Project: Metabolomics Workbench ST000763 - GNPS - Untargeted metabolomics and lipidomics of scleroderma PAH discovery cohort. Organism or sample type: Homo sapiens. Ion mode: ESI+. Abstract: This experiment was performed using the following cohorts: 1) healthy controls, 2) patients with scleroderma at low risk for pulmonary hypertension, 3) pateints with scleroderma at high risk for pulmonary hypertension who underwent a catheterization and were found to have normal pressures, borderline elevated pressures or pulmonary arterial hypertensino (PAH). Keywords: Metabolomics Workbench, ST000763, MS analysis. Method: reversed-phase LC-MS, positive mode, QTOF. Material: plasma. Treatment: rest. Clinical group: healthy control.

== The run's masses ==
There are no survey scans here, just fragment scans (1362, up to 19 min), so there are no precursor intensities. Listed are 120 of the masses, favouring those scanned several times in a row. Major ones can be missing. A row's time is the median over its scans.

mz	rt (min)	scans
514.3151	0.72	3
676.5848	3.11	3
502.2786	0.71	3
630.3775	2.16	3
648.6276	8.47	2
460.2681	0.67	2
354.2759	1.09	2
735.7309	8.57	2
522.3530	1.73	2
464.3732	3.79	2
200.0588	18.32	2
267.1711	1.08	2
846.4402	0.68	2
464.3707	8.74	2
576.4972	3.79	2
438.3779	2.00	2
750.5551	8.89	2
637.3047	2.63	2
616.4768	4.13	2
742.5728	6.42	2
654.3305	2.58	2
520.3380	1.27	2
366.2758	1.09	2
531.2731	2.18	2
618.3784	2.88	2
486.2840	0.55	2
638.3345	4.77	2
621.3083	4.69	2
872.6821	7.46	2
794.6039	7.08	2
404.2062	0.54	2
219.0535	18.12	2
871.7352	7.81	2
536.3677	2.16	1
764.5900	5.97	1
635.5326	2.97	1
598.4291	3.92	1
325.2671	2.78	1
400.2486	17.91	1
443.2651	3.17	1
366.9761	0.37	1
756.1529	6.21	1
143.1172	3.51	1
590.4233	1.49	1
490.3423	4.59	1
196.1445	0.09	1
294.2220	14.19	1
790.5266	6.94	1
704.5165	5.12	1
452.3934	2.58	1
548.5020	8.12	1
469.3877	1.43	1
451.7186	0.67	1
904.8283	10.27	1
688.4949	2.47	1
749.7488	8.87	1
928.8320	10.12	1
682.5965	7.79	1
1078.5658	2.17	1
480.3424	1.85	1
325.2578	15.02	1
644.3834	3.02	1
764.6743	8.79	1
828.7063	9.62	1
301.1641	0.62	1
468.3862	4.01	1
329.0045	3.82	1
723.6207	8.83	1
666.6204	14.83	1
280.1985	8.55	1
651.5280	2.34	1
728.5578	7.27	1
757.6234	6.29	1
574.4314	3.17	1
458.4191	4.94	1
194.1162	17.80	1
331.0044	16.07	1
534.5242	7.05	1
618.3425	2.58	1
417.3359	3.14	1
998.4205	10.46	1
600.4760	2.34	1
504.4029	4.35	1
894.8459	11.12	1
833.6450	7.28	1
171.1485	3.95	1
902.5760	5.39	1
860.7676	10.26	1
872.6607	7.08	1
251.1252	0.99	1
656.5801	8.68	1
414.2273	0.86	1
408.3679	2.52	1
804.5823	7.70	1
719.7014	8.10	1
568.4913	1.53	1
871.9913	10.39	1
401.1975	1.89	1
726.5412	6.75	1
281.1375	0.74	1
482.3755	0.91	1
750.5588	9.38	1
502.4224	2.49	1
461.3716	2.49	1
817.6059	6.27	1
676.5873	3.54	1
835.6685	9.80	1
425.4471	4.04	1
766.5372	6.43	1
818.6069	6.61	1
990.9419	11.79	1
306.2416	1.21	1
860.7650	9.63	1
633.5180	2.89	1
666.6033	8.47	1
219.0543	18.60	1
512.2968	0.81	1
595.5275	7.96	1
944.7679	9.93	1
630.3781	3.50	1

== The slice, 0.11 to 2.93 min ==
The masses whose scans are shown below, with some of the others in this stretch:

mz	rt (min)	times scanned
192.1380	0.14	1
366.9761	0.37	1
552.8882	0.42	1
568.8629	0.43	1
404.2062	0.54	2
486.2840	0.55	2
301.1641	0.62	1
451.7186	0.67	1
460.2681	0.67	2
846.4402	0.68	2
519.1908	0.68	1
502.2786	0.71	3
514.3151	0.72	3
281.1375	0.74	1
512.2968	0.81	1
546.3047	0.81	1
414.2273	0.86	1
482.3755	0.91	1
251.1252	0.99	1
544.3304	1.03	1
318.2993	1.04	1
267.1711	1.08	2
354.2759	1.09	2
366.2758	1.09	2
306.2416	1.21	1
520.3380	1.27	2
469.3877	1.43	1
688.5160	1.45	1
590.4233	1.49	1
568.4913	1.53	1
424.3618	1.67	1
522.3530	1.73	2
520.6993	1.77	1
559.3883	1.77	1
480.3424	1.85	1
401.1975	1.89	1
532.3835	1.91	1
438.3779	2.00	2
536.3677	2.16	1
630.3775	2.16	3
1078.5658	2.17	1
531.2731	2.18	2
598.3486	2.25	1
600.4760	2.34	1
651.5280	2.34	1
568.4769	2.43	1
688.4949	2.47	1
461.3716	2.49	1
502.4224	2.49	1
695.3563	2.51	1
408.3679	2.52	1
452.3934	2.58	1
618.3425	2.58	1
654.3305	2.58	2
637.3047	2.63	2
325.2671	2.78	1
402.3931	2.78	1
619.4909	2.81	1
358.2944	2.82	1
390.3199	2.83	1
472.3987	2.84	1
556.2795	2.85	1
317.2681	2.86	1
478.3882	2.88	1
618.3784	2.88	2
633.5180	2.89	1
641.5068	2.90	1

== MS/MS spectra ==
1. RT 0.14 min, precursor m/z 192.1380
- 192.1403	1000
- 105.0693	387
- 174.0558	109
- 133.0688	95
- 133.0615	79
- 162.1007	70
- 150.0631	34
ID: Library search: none. Tentative formulas, best first: C12H18NO+, score 0.20. Low-mass fragments fit 105.0693 C8H9+.

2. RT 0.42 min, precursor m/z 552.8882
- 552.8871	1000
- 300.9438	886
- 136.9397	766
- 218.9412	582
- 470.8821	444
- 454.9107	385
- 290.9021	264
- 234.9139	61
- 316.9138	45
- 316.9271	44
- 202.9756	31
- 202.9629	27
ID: Likely inorganic or metal-containing ion. (p = 0.80)

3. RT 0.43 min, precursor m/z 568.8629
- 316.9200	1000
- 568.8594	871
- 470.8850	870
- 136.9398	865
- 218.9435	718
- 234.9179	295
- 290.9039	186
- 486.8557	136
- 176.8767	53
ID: Likely inorganic or metal-containing ion. (p = 0.80)

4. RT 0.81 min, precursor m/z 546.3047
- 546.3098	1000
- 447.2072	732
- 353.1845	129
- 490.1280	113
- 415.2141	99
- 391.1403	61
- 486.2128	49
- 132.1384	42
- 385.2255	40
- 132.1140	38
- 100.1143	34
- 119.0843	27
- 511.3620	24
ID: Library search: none. Tentative formulas, best first: C25H49NNaO8S+, score 0.09. Low-mass fragments fit 132.1384 C7H18NO+, 132.1140 C5H14N3O+.

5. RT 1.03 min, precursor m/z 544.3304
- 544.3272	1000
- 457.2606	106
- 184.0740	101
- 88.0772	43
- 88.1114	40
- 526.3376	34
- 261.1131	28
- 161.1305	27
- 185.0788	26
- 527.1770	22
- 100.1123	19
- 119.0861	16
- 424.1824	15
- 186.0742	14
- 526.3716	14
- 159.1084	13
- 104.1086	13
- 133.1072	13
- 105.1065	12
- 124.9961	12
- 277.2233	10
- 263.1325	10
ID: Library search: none. No confident formula. Low-mass fragments fit 119.0861 C9H11+, 100.1123 C6H14N+, 88.1114 C5H14N+.

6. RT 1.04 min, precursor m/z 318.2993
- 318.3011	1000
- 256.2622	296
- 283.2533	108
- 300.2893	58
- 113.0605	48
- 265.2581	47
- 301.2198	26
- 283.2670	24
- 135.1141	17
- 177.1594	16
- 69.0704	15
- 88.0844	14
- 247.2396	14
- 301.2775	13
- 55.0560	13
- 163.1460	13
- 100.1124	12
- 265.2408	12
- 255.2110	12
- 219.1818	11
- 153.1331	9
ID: The ion is C18H40NO3+. (p = 0.99).
Ranked candidates for C18H36O3 [M+NH4]+: 8-hydroxyoctadecanoic acid, CCCCCCCCCCC(O)CCCCCCC(=O)O (0.07); 11-Hydroxystearic acid, CCCCCCCC(O)CCCCCCCCCC(=O)O (0.04); 17-hydroxy stearic acid, CC(O)CCCCCCCCCCCCCCCC(=O)O (0.04); other (0.85)
Peak assignments: 69.0704 C5H9+; 100.1124 C6H14N+; 113.0605 C6H9O2+; 256.2622 C16H34NO+ (C2H6O2 lost); 300.2893 C18H38NO2+ (H2O lost); 318.3011 precursor

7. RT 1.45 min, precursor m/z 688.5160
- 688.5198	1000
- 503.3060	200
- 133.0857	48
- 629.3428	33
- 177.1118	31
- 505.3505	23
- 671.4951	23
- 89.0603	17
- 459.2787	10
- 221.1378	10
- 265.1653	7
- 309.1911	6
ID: Ion C34H74NO12+, likely [M+NH4]+ of C34H70O12; structure open. (p = 0.97). Likely class: Organooxygen compounds.
Ranked candidates for C34H70O12 [M+NH4]+: CCCCCCCCCCCCOCCOCCOCCOCCOCCOCCOCCOCCOCCOCCOCCO (0.15); CCCCCCCCCCC(C)OCCOCCOCCOCCOCCOCCOCCOCCOCCOCCOCCO (in silico) (0.05); other (0.80)
Peak assignments: 89.0603 C4H9O2+; 133.0857 C6H13O3+; 177.1118 C8H17O4+; 221.1378 C10H21O5+; 459.2787 C20H43O11+; 503.3060 C22H47O12+; 671.4951 C34H71O12+ (NH3 lost); 688.5198 precursor

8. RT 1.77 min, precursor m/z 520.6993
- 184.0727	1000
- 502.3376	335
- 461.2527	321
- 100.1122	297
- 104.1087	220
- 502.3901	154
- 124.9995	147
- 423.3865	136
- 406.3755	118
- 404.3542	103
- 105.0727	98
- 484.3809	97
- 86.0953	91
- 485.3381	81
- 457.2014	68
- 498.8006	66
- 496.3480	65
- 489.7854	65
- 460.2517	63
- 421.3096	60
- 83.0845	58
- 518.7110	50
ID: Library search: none. No confident formula. Low-mass fragments fit 100.1122 C6H14N+, 83.0845 C6H11+.

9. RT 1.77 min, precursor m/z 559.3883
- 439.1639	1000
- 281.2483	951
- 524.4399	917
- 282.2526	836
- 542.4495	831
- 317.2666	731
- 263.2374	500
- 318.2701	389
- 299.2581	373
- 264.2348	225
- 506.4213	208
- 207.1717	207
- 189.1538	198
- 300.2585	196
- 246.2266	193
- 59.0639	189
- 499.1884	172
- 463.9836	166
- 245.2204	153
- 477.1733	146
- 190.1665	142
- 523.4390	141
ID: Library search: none. No confident formula.

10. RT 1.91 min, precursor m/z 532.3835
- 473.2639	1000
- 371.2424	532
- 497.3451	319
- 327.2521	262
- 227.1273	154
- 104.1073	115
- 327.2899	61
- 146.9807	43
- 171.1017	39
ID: Ion formula probably C28H54NO8+. This spectrum alone may not be enough to confirm it. (p = 0.53).
Peak assignments: 227.1273 C12H19O4+; 327.2521 C19H35O4+; 327.2899 C20H39O3+; 371.2424 C20H35O6+; 497.3451 C28H49O7+ (H2O + NH3 lost)

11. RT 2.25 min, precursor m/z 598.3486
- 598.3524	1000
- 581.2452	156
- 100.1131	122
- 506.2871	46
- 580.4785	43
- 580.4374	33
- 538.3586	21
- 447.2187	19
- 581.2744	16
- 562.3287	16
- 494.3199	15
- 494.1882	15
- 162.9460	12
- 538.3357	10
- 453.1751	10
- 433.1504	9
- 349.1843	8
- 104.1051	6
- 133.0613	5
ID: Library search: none. No confident formula. Mass differences fit 2 H2O to 562.3287. Low-mass fragments fit 100.1131 C6H14N+.

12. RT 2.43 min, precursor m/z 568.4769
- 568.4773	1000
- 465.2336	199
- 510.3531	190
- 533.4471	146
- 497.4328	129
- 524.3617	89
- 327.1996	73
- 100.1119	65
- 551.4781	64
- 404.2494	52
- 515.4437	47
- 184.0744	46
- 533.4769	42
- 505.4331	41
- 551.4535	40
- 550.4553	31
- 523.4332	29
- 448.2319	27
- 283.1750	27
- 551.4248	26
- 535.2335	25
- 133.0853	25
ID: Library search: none. No confident formula. Mass differences fit NH3 to 551.4535. Low-mass fragments fit 100.1119 C6H14N+.

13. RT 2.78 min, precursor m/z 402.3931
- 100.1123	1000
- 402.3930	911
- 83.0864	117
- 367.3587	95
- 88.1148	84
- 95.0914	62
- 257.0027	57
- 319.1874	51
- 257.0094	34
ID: The ion is C24H52NO3+. (p = 0.93).
Peak assignments: 83.0864 C6H11+; 100.1123 C6H14N+; 367.3587 C24H47O2+ (H2O + NH3 lost); 402.3930 precursor

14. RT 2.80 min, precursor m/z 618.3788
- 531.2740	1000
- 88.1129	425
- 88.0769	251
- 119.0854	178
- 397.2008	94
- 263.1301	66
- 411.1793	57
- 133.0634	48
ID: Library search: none. No confident formula. Low-mass fragments fit 119.0854 C9H11+, 88.1129 C5H14N+.

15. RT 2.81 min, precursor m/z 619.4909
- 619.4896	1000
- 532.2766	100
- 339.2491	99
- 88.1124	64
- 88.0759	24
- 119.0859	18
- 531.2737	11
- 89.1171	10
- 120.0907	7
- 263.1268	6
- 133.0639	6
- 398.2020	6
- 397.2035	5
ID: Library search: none. No confident formula. Low-mass fragments fit 119.0859 C9H11+, 88.1124 C5H14N+, 88.0759 C4H10NO+.

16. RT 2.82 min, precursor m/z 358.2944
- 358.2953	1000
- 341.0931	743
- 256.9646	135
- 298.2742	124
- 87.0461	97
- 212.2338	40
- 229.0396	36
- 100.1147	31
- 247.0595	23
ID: Ion formula probably C20H40NO4+. This spectrum alone may not be enough to confirm it.

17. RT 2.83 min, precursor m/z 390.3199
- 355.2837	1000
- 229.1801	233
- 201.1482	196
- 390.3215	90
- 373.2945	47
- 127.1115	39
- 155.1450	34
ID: Ion formula probably C21H44NO5+.
Peak assignments: 201.1482 C11H21O3+; 229.1801 C13H25O3+; 355.2837 C21H39O4+ (H2O + NH3 lost); 373.2945 C21H41O5+ (NH3 lost); 390.3215 precursor

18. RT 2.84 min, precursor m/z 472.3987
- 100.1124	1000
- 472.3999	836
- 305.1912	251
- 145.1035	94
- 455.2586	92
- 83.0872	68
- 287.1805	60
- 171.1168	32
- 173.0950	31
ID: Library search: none. Tentative formulas, best first: C27H54NO5+, score 0.16. Low-mass fragments fit 100.1124 C6H14N+.

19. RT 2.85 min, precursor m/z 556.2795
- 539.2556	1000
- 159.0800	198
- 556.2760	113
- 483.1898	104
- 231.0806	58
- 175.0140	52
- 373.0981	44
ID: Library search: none. Tentative formulas, best first: C30H39FN3O6+, score 0.52. If C30H39FN3O6+: peaks explained: 539.2556 C30H36FN2O6+, 483.1898 C26H28FN2O6+, 159.0800 C11H11O+. Mass differences fit NH3 to 539.2556.

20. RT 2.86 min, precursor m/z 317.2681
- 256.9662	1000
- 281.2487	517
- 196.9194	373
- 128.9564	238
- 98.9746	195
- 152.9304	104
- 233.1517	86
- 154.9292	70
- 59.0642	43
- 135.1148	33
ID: Ion C18H37O4+, likely [M+H]+ of C18H36O4; structure open. Some main peaks are unassigned, so the spectrum may be mixed.

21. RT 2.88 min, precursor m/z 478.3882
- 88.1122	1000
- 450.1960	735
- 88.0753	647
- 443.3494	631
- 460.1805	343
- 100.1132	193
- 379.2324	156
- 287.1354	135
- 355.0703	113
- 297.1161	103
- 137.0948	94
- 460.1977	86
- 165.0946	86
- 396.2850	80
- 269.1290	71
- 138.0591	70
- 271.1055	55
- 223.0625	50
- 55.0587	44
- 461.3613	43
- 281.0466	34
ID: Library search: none. No confident formula. Low-mass fragments fit 88.1122 C5H14N+, 88.0753 C4H10NO+.

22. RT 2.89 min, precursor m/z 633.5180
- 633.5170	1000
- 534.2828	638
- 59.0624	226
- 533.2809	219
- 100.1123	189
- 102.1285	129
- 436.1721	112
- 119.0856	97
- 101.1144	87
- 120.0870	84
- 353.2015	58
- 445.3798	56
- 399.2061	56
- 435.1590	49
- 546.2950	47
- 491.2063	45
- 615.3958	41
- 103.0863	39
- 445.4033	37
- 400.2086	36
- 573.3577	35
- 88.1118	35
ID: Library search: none. No confident formula. Low-mass fragments fit 119.0856 C9H11+, 103.0863 C4H11N2O+, 102.1285 C6H16N+, 100.1123 C6H14N+, 88.1118 C5H14N+.

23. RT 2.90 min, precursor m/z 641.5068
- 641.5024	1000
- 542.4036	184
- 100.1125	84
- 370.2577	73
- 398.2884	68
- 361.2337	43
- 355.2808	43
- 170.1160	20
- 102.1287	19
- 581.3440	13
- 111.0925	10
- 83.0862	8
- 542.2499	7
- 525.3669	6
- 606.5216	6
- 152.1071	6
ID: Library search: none. No confident formula. Low-mass fragments fit 111.0925 C6H11N2+, 102.1287 C6H16N+, 100.1125 C6H14N+.

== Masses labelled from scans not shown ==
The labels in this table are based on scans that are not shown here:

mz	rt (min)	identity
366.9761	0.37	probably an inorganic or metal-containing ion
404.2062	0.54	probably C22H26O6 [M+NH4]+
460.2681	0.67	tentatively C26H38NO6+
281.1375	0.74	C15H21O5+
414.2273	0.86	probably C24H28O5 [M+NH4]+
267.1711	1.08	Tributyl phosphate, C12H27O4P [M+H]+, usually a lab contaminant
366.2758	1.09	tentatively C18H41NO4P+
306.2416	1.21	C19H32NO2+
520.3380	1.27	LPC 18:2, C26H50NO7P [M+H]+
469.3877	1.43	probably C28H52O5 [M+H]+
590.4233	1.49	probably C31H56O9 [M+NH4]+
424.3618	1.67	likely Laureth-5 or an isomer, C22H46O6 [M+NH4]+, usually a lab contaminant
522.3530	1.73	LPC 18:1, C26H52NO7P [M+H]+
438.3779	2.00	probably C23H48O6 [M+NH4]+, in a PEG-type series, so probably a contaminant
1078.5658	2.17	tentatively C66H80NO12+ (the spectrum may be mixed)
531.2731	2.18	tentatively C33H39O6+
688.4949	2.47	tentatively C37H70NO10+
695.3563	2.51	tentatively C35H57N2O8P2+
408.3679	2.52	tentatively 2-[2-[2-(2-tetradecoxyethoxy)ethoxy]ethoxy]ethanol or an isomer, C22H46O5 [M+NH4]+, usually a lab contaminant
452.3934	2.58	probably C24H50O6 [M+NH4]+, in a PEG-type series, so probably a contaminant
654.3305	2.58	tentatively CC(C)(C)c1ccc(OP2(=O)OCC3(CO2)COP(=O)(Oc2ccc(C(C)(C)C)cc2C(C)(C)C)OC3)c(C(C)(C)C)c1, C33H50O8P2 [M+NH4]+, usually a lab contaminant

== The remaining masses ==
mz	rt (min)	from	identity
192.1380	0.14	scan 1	unassigned
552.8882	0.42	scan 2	probably an inorganic or metal-containing ion
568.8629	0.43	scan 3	probably an inorganic or metal-containing ion
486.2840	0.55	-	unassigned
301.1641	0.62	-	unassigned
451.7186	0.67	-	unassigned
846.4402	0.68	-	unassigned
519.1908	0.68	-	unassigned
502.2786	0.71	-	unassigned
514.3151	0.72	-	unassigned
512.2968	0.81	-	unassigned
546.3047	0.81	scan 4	unassigned
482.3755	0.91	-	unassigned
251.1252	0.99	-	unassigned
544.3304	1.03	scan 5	unassigned
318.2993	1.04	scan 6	C18H40NO3+
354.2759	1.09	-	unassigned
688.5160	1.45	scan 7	probably C34H70O12 [M+NH4]+
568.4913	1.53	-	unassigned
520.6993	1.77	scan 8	unassigned
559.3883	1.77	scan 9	unassigned
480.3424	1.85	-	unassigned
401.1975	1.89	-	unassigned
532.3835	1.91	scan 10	tentatively C28H54NO8+
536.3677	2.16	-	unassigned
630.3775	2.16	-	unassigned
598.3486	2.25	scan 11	unassigned
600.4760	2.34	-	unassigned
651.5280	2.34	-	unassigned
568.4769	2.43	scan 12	unassigned
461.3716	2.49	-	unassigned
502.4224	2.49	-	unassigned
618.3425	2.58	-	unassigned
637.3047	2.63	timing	probably [M+H]+ of the molecule that gives 654.3305 (C33H50O8P2), usually a lab contaminant
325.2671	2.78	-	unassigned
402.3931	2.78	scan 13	C24H52NO3+
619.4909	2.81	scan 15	unassigned
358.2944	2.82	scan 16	tentatively C20H40NO4+
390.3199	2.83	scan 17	tentatively C21H44NO5+
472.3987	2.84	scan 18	unassigned
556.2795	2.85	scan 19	unassigned
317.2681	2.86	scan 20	probably C18H36O4 [M+H]+ (the spectrum may be mixed)
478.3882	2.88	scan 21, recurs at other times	unassigned (perhaps background, or a peak's tail)
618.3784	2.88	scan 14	unassigned
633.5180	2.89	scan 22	unassigned
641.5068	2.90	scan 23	unassigned

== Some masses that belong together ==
- At 2.58 min, 2 masses probably come from one molecule, tentatively CC(C)(C)c1ccc(OP2(=O)OCC3(CO2)COP(=O)(Oc2ccc(C(C)(C)C)cc2C(C)(C)C)OC3)c(C(C)(C)C)c1 (C33H50O8P2), usually a lab contaminant: 654.3305 [M+NH4]+ and 637.3047 [M+H]+.